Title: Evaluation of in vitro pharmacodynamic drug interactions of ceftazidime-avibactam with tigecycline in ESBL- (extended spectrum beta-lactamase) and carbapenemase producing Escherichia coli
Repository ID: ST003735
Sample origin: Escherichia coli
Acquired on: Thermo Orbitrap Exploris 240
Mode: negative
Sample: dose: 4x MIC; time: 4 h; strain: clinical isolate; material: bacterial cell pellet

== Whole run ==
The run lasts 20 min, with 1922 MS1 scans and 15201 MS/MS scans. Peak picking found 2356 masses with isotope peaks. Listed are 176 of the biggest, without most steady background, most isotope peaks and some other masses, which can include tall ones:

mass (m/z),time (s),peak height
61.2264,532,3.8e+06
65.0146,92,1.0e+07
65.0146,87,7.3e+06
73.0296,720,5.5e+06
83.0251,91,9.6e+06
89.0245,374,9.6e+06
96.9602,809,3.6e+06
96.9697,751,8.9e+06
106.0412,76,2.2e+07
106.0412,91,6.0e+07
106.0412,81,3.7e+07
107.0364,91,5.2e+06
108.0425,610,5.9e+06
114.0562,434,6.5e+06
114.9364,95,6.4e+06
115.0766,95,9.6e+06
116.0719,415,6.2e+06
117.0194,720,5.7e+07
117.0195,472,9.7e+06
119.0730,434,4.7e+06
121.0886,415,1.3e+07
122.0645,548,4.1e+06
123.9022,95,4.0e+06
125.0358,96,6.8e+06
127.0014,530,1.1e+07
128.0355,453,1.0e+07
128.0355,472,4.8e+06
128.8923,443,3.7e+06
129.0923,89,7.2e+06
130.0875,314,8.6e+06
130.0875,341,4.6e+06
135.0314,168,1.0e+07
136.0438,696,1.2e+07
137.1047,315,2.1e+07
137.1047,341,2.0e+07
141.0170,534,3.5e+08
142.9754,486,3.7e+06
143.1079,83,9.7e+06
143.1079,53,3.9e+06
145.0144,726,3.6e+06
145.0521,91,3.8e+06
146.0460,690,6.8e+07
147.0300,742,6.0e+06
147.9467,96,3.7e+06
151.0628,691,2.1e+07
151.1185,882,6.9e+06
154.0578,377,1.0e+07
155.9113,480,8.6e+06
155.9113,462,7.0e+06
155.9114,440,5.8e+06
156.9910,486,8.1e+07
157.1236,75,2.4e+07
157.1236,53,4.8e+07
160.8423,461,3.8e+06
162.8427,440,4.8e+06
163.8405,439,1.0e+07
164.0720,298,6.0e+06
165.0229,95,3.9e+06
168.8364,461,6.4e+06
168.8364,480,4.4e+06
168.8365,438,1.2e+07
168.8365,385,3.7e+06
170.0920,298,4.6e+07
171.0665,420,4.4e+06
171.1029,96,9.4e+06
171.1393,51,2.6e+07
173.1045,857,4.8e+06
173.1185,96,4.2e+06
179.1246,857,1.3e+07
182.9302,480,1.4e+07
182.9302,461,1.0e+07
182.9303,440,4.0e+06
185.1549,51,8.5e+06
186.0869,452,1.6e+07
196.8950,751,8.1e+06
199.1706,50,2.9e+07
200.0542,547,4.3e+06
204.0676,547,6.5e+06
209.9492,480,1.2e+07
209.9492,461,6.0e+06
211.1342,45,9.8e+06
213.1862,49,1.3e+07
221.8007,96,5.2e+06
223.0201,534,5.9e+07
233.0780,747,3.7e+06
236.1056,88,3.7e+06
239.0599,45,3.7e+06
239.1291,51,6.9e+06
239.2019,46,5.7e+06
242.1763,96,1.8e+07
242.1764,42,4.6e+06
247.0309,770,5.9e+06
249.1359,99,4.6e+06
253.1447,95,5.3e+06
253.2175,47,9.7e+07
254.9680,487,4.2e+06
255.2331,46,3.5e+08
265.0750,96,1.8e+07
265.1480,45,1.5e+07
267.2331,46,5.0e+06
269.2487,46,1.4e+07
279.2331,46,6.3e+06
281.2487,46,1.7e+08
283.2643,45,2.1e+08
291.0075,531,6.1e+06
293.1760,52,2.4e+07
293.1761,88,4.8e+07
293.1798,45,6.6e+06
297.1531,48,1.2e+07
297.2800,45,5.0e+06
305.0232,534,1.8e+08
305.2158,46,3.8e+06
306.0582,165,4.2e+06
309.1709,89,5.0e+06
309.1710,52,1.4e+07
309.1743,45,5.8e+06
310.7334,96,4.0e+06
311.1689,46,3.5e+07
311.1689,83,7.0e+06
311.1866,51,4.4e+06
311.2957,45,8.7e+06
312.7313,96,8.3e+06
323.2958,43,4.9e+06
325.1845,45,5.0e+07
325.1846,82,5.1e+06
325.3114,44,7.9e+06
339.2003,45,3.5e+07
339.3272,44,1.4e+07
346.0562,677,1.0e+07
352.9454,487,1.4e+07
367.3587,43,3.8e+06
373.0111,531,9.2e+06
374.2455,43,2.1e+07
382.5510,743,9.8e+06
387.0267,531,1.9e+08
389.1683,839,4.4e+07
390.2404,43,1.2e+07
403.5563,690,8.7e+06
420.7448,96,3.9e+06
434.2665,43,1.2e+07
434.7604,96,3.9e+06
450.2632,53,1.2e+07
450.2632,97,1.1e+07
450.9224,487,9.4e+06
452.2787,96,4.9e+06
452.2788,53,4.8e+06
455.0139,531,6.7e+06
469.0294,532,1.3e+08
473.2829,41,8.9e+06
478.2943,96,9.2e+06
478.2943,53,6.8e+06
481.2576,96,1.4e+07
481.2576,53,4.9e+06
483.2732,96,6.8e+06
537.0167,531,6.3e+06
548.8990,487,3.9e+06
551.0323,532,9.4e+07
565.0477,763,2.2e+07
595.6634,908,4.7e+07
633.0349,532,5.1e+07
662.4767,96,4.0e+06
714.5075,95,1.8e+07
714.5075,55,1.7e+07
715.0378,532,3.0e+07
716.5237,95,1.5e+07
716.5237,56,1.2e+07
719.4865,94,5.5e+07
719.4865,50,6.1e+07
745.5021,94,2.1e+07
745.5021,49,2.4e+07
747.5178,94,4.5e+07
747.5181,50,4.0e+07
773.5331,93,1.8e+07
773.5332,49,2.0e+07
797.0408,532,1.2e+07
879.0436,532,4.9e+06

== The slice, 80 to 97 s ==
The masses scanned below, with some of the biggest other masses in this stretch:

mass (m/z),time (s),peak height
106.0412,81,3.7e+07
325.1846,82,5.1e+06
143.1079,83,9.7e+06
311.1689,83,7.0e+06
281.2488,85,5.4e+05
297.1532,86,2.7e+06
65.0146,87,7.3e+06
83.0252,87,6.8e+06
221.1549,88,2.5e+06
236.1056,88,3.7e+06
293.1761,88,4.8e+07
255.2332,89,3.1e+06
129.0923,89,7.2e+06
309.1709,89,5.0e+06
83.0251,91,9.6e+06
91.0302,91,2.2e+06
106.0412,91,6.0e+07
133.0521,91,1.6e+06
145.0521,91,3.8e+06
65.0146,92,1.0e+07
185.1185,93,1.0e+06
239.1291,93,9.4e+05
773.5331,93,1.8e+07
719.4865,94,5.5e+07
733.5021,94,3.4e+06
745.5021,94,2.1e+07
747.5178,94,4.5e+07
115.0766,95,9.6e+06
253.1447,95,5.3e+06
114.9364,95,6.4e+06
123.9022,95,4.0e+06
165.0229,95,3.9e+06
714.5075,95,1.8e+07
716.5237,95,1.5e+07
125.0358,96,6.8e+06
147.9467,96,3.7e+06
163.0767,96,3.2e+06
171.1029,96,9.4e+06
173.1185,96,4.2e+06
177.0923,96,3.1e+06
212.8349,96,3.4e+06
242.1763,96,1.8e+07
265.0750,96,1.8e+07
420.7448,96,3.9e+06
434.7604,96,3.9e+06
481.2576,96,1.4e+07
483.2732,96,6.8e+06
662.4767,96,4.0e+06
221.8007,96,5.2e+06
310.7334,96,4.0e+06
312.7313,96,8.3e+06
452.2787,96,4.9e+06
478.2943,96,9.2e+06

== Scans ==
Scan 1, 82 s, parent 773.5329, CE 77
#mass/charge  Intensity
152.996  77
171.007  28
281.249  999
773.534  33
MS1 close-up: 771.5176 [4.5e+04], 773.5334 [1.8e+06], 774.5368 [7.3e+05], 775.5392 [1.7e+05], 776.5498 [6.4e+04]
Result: Level 3: PG 18:1_18:1 | C42H79O10P | [M-H]-.
Annotated peaks:
  152.996 C3H6O5P-
  281.249 C18H33O2-
  773.534 C42H78O10P- (precursor)

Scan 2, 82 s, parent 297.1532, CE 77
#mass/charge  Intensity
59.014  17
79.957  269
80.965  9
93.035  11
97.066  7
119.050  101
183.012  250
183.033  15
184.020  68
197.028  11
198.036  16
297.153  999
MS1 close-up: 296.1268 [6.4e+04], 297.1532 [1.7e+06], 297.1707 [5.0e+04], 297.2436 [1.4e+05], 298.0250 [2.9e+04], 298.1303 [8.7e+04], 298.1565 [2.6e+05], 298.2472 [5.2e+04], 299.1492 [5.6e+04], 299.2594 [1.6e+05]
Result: Tentatively 4-decan-3-ylbenzenesulfonic acid, CCCCCCCC(CC)c1ccc(S(=O)(=O)O)cc1 or a related isomer (C16H26O3S, [M-H]-). Likely class: Benzene and substituted derivatives.
Annotated peaks:
  59.014 C2H3O2-
  119.050 C8H7O-
  183.012 C8H7O3S-
  184.020 C8H8O3S-•
  197.028 C9H9O3S-
  297.153 C16H25O3S- (precursor)
Ranked candidates for C16H26O3S [M-H]-:
  0.26 4-decan-3-ylbenzenesulfonic acid, CCCCCCCC(CC)c1ccc(S(=O)(=O)O)cc1
  0.13 4-decan-5-ylbenzenesulfonic acid, CCCCCC(CCCC)c1ccc(S(=O)(=O)O)cc1
  0.10 C10-LAS, CCCCCCC(CCC)c1ccc(S(=O)(=O)O)cc1
  0.09 4-decan-2-ylbenzenesulfonic acid, CCCCCCCCC(C)c1ccc(S(=O)(=O)O)cc1
  0.42 something else

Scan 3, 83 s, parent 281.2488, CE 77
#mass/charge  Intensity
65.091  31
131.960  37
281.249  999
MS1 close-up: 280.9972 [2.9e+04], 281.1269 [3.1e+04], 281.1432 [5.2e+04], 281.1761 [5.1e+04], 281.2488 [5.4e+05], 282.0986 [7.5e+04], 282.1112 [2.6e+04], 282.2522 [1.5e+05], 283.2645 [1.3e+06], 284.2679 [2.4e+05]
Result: Ion formula C18H33O2-; adduct and structure open. A better scan would help confirm this.

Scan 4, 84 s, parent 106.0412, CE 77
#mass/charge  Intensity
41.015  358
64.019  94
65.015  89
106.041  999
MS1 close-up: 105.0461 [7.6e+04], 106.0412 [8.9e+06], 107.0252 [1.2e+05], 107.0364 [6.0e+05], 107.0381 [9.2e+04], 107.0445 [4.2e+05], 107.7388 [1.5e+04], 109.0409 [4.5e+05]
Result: Ion formula C5H4N3-; adduct and structure open.
Annotated peaks:
  64.019 C4H2N- loss of CH2N2
  65.015 C3HN2- loss of C2H3N
  106.041 C5H4N3- (precursor)

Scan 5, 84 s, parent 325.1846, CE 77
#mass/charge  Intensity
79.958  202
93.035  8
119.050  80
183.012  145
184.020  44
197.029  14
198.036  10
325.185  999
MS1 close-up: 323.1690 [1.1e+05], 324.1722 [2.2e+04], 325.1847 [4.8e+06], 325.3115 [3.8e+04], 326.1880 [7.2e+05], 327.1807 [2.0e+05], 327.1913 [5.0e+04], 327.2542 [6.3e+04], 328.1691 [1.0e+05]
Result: C18H29O3S-; most likely C18H30O3S as [M-H]-. No structure assigned. Likely class: Benzene and substituted derivatives.
Annotated peaks:
  93.035 C6H5O-
  119.050 C8H7O-
  183.012 C8H7O3S-
  184.020 C8H8O3S-•
  197.029 C9H9O3S-
  325.185 C18H29O3S- (precursor)
Ranked candidates for C18H30O3S [M-H]-:
  0.14 4-dodecan-3-ylbenzenesulfonic acid, CCCCCCCCCC(CC)c1ccc(S(=O)(=O)O)cc1
  0.05 2-dodecan-3-ylbenzenesulfonic acid, CCCCCCCCCC(CC)c1ccccc1S(=O)(=O)O
  0.05 4-dodecan-2-ylbenzenesulfonic acid, CCCCCCCCCCC(C)c1ccc(S(=O)(=O)O)cc1
  0.76 something else

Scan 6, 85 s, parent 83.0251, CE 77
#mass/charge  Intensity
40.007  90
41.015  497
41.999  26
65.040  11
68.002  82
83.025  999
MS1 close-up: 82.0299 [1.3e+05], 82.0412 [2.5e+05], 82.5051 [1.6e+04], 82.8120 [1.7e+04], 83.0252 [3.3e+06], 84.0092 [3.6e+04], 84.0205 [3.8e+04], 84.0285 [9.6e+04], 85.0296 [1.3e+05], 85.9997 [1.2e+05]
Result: C3H3N2O-; most likely C3H4N2O as [M-H]-. No structure assigned.
Annotated peaks:
  41.999 CNO- loss of C2H3N
  68.002 C2N2O-•
  83.025 C3H3N2O- (precursor)
Ranked candidates for C3H4N2O [M-H]-:
  0.43 N-cyanoacetamide, CC(=O)NC#N
  0.57 something else

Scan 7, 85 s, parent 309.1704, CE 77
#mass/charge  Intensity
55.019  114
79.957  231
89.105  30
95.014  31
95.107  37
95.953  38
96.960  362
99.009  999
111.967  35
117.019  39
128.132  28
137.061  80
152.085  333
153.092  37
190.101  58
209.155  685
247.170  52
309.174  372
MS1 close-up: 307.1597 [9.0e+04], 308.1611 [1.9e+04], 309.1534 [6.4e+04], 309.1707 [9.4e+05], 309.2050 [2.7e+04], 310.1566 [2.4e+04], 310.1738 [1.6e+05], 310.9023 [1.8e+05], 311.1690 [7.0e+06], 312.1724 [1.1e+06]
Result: Ion formula C17H25O5-; adduct and structure open.
Annotated peaks:
  55.019 C3H3O-
  99.009 C4H3O3-
  137.061 C8H9O2-
  152.085 C9H12O2-•
  209.155 C13H21O2-
  309.174 C17H25O5- (precursor)

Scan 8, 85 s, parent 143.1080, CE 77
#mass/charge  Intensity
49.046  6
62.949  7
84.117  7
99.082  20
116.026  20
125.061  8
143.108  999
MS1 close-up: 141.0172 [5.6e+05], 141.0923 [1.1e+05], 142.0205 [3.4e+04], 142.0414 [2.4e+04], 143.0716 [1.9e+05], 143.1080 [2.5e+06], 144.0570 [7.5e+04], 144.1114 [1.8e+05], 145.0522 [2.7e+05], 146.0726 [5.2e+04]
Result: Tentatively Valproic acid, CCCC(CCC)C(=O)O (C8H16O2, [M-H]-).

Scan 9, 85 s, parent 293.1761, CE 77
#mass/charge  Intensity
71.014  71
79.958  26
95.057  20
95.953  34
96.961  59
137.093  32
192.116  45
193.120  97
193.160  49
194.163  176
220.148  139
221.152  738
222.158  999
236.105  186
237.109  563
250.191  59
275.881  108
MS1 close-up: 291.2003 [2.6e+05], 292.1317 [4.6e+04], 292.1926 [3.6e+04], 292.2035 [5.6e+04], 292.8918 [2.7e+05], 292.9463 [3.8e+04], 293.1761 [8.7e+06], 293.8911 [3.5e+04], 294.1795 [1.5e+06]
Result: Tentative composition C17H25O4-. Some main peaks are unassigned, so the spectrum may be mixed.

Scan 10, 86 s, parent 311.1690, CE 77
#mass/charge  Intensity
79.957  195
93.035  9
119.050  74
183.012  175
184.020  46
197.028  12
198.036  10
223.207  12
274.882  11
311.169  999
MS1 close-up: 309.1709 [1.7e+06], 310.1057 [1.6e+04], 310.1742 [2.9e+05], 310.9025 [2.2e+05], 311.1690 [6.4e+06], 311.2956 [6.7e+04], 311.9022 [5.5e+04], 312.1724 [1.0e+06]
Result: C17H27O3S-; most likely C17H28O3S as [M-H]-. No structure assigned. Likely class: Benzene and substituted derivatives.
Annotated peaks:
  93.035 C6H5O-
  119.050 C8H7O-
  183.012 C8H7O3S-
  184.020 C8H8O3S-•
  197.028 C9H9O3S-
  223.207 C15H27O- loss of C2O2S
  311.169 C17H27O3S- (precursor)
Ranked candidates for C17H28O3S [M-H]-:
  0.14 4-undecan-3-ylbenzenesulfonic acid, CCCCCCCCC(CC)c1ccc(S(=O)(=O)O)cc1
  0.08 4-undecan-2-ylbenzenesulfonic acid, CCCCCCCCCC(C)c1ccc(S(=O)(=O)O)cc1
  0.78 something else

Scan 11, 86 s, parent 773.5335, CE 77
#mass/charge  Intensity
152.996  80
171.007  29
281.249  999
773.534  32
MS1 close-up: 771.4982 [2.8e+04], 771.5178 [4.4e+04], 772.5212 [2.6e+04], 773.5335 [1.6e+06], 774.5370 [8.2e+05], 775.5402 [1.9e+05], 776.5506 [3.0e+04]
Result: The fragments point to phosphatidylglycerol (or its isomer BMP): PG 18:1_18:1, C42H79O10P, [M-H]-.
Annotated peaks:
  152.996 C3H6O5P-
  281.249 C18H33O2-
  773.534 C42H78O10P- (precursor)

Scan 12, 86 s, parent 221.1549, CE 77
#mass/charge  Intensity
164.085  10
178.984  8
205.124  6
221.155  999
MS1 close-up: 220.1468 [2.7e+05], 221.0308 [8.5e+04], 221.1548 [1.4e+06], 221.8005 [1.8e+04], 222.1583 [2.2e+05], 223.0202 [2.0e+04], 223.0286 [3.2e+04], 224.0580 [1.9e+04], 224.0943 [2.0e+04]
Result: Ion formula C14H21O2-; adduct and structure open. Likely class: Benzene and substituted derivatives. May be an in-source fragment.
Annotated peaks:
  164.085 C10H12O2-•
  205.124 C13H17O2- loss of CH4
  221.155 C14H21O2- (precursor)

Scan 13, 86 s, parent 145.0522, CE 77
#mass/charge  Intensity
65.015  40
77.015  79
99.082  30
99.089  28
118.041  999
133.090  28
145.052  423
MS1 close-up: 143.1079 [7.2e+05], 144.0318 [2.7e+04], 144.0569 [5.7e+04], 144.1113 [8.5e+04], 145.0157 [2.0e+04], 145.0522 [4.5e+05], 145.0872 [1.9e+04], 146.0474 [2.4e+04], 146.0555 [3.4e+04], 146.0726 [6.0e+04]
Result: C7H5N4-; most likely C7H6N4 as [M-H]-. No structure assigned.
Annotated peaks:
  77.015 C4HN2- loss of C3H4N2
  118.041 C6H4N3- loss of HCN
  145.052 C7H5N4- (precursor)

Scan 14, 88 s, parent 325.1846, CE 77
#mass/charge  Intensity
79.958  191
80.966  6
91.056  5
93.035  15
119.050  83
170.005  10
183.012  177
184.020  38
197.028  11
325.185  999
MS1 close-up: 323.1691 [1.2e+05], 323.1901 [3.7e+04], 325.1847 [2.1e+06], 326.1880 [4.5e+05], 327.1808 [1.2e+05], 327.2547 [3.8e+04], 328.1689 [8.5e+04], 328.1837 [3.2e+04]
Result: C18H29O3S-; most likely C18H30O3S as [M-H]-. No structure assigned. Likely class: Benzene and substituted derivatives.
Annotated peaks:
  93.035 C6H5O-
  119.050 C8H7O-
  183.012 C8H7O3S-
  184.020 C8H8O3S-•
  197.028 C9H9O3S-
  325.185 C18H29O3S- (precursor)
Ranked candidates for C18H30O3S [M-H]-:
  0.14 4-dodecan-3-ylbenzenesulfonic acid, CCCCCCCCCC(CC)c1ccc(S(=O)(=O)O)cc1
  0.05 2-dodecan-3-ylbenzenesulfonic acid, CCCCCCCCCC(CC)c1ccccc1S(=O)(=O)O
  0.05 4-dodecan-2-ylbenzenesulfonic acid, CCCCCCCCCCC(C)c1ccc(S(=O)(=O)O)cc1
  0.76 something else

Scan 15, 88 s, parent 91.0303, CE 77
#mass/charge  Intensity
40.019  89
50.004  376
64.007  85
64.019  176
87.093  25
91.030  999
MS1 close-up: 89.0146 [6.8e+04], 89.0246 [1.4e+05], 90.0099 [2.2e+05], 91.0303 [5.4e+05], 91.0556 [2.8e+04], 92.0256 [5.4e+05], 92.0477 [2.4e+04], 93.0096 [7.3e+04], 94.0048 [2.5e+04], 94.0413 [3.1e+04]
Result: Ion formula C5H3N2-; adduct and structure open.
Annotated peaks:
  50.004 C3N- loss of C2H3N
  64.007 C3N2-•
  64.019 C4H2N- loss of HCN
  91.030 C5H3N2- (precursor)

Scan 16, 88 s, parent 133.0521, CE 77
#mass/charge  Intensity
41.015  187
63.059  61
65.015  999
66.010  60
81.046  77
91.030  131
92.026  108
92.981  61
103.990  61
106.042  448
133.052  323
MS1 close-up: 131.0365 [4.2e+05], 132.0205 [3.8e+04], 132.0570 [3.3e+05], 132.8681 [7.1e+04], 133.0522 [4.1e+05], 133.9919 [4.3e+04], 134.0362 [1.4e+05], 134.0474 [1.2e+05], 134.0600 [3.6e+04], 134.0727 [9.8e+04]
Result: Ion formula C6H5N4-; adduct and structure open.
Annotated peaks:
  65.015 C3HN2- loss of C3H4N2
  91.030 C5H3N2- loss of CH2N2
  92.026 C4H2N3- loss of C2H3N
  106.042 C5H4N3- loss of HCN
  133.052 C6H5N4- (precursor)

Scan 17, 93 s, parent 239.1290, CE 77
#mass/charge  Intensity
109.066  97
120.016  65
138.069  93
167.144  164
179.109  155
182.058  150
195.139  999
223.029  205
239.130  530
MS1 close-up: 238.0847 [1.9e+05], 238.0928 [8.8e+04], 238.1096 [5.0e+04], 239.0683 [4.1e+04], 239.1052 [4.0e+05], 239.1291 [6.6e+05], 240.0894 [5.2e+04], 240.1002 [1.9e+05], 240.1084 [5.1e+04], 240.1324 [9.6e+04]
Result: Ion formula C13H19O4-; adduct and structure open.
Annotated peaks:
  109.066 C7H9O-
  167.144 C11H19O- loss of C2O3
  179.109 C11H15O2- loss of C2H4O2
  182.058 C9H10O4-•
  195.139 C12H19O2- loss of CO2
  239.130 C13H19O4- (precursor)

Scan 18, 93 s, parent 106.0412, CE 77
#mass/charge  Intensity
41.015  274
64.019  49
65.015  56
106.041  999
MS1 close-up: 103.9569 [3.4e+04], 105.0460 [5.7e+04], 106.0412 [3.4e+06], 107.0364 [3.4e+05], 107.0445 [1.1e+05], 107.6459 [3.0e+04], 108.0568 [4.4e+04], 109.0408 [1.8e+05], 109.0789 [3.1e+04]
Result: C5H4N3-; most likely C5H5N3 as [M-H]-. No structure assigned.
Annotated peaks:
  64.019 C4H2N- loss of CH2N2
  65.015 C3HN2- loss of C2H3N
  106.041 C5H4N3- (precursor)
Ranked candidates for C5H5N3 [M-H]-:
  0.11 5-ethynyl-1H-imidazol-2-amine, C#Cc1cnc(N)[nH]1
  0.04 CC(CC#N)=NC#N (in silico)
  0.85 something else

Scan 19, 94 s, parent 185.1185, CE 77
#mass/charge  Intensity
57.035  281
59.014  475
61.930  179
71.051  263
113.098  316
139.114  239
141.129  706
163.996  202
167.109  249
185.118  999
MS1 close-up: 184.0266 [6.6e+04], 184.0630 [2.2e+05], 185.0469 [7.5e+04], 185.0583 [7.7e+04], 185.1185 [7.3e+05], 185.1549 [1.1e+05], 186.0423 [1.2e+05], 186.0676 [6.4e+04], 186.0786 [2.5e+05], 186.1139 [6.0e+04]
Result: Ion formula C10H17O3-; adduct and structure open.
Annotated peaks:
  57.035 C3H5O-
  59.014 C2H3O2-
  71.051 C4H7O-
  113.098 C7H13O- loss of C3H4O2
  141.129 C9H17O- loss of CO2
  167.109 C10H15O2- loss of H2O
  185.118 C10H17O3- (precursor)

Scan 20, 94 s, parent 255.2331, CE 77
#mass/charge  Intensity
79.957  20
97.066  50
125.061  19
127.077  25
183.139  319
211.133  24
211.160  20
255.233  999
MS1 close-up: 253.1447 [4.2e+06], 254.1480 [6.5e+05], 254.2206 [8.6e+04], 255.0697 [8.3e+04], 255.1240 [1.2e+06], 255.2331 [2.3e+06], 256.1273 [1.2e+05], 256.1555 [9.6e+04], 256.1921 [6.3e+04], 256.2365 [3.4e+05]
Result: Ion formula C16H31O2-; adduct and structure open. Likely class: Fatty Acyls. May be an in-source fragment.
Annotated peaks:
  97.066 C6H9O-
  127.077 C7H11O2-
  183.139 C11H19O2- loss of C5H12
  255.233 C16H31O2- (precursor)

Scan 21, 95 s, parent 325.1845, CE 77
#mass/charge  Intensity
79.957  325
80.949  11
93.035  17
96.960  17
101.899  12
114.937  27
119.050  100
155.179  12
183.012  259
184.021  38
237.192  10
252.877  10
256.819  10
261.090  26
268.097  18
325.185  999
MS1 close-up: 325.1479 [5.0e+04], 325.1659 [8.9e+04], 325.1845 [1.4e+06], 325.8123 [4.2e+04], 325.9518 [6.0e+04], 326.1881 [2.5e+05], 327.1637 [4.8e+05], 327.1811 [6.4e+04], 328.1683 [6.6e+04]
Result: C18H29O3S-; most likely C18H30O3S as [M-H]-. No structure assigned. Likely class: Benzene and substituted derivatives.
Annotated peaks:
  93.035 C6H5O-
  119.050 C8H7O-
  183.012 C8H7O3S-
  184.021 C8H8O3S-•
  325.185 C18H29O3S- (precursor)
Ranked candidates for C18H30O3S [M-H]-:
  0.14 4-dodecan-3-ylbenzenesulfonic acid, CCCCCCCCCC(CC)c1ccc(S(=O)(=O)O)cc1
  0.05 2-dodecan-3-ylbenzenesulfonic acid, CCCCCCCCCC(CC)c1ccccc1S(=O)(=O)O
  0.05 4-dodecan-2-ylbenzenesulfonic acid, CCCCCCCCCCC(C)c1ccc(S(=O)(=O)O)cc1
  0.76 something else

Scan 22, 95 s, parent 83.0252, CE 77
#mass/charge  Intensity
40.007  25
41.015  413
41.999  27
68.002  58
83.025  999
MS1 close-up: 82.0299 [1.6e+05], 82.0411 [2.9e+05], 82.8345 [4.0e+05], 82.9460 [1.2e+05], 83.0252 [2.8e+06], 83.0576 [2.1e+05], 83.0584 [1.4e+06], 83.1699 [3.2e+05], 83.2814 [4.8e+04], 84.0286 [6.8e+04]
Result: C3H3N2O-; most likely C3H4N2O as [M-H]-. No structure assigned.
Annotated peaks:
  41.999 CNO- loss of C2H3N
  68.002 C2N2O-•
  83.025 C3H3N2O- (precursor)
Ranked candidates for C3H4N2O [M-H]-:
  0.43 N-cyanoacetamide, CC(=O)NC#N
  0.57 something else

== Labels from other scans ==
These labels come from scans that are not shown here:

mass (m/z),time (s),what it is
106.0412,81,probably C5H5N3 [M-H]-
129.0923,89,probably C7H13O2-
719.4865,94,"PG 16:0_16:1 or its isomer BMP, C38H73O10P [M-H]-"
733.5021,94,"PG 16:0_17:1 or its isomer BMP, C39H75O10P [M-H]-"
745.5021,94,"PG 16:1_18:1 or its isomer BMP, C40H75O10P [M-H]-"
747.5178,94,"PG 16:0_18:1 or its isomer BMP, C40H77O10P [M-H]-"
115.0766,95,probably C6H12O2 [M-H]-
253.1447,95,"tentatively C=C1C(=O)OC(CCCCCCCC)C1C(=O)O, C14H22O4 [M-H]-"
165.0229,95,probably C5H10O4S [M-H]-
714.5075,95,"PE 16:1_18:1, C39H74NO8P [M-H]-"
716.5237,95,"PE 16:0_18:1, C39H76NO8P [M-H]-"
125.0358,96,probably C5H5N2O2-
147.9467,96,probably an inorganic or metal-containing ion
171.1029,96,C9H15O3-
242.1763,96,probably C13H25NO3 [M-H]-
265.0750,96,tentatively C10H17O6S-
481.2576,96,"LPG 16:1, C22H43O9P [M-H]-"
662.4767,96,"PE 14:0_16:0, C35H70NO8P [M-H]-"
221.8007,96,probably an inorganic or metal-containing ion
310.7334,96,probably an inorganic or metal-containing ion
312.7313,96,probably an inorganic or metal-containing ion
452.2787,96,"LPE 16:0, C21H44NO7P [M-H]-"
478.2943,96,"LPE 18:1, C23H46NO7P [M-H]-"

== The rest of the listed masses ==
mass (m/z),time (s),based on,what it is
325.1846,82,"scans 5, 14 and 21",probably C18H30O3S [M-H]-
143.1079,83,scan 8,"tentatively Valproic acid, C8H16O2 [M-H]-"
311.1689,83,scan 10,probably C17H28O3S [M-H]-
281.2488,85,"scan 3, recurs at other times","probably C18H33O2- (perhaps background, or a peak's tail)"
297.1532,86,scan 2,"tentatively 4-decan-3-ylbenzenesulfonic acid or an isomer, C16H26O3S [M-H]-, usually a lab contaminant"
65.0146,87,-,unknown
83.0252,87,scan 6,probably C3H4N2O [M-H]-
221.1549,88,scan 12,C14H21O2-
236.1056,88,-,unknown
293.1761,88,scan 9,tentatively C17H25O4- (the spectrum may be mixed)
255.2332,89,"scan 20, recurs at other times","C16H31O2- (perhaps background, or a peak's tail)"
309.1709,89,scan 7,C17H25O5-
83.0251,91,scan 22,probably C3H4N2O [M-H]-
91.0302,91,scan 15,C5H3N2-
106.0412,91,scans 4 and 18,probably C5H5N3 [M-H]-
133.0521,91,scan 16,C6H5N4-
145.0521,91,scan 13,probably C7H6N4 [M-H]-
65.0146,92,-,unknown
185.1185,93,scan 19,C10H17O3-
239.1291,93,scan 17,C13H19O4-
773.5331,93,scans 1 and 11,"PG 18:1_18:1 or its isomer BMP, C42H79O10P [M-H]-"
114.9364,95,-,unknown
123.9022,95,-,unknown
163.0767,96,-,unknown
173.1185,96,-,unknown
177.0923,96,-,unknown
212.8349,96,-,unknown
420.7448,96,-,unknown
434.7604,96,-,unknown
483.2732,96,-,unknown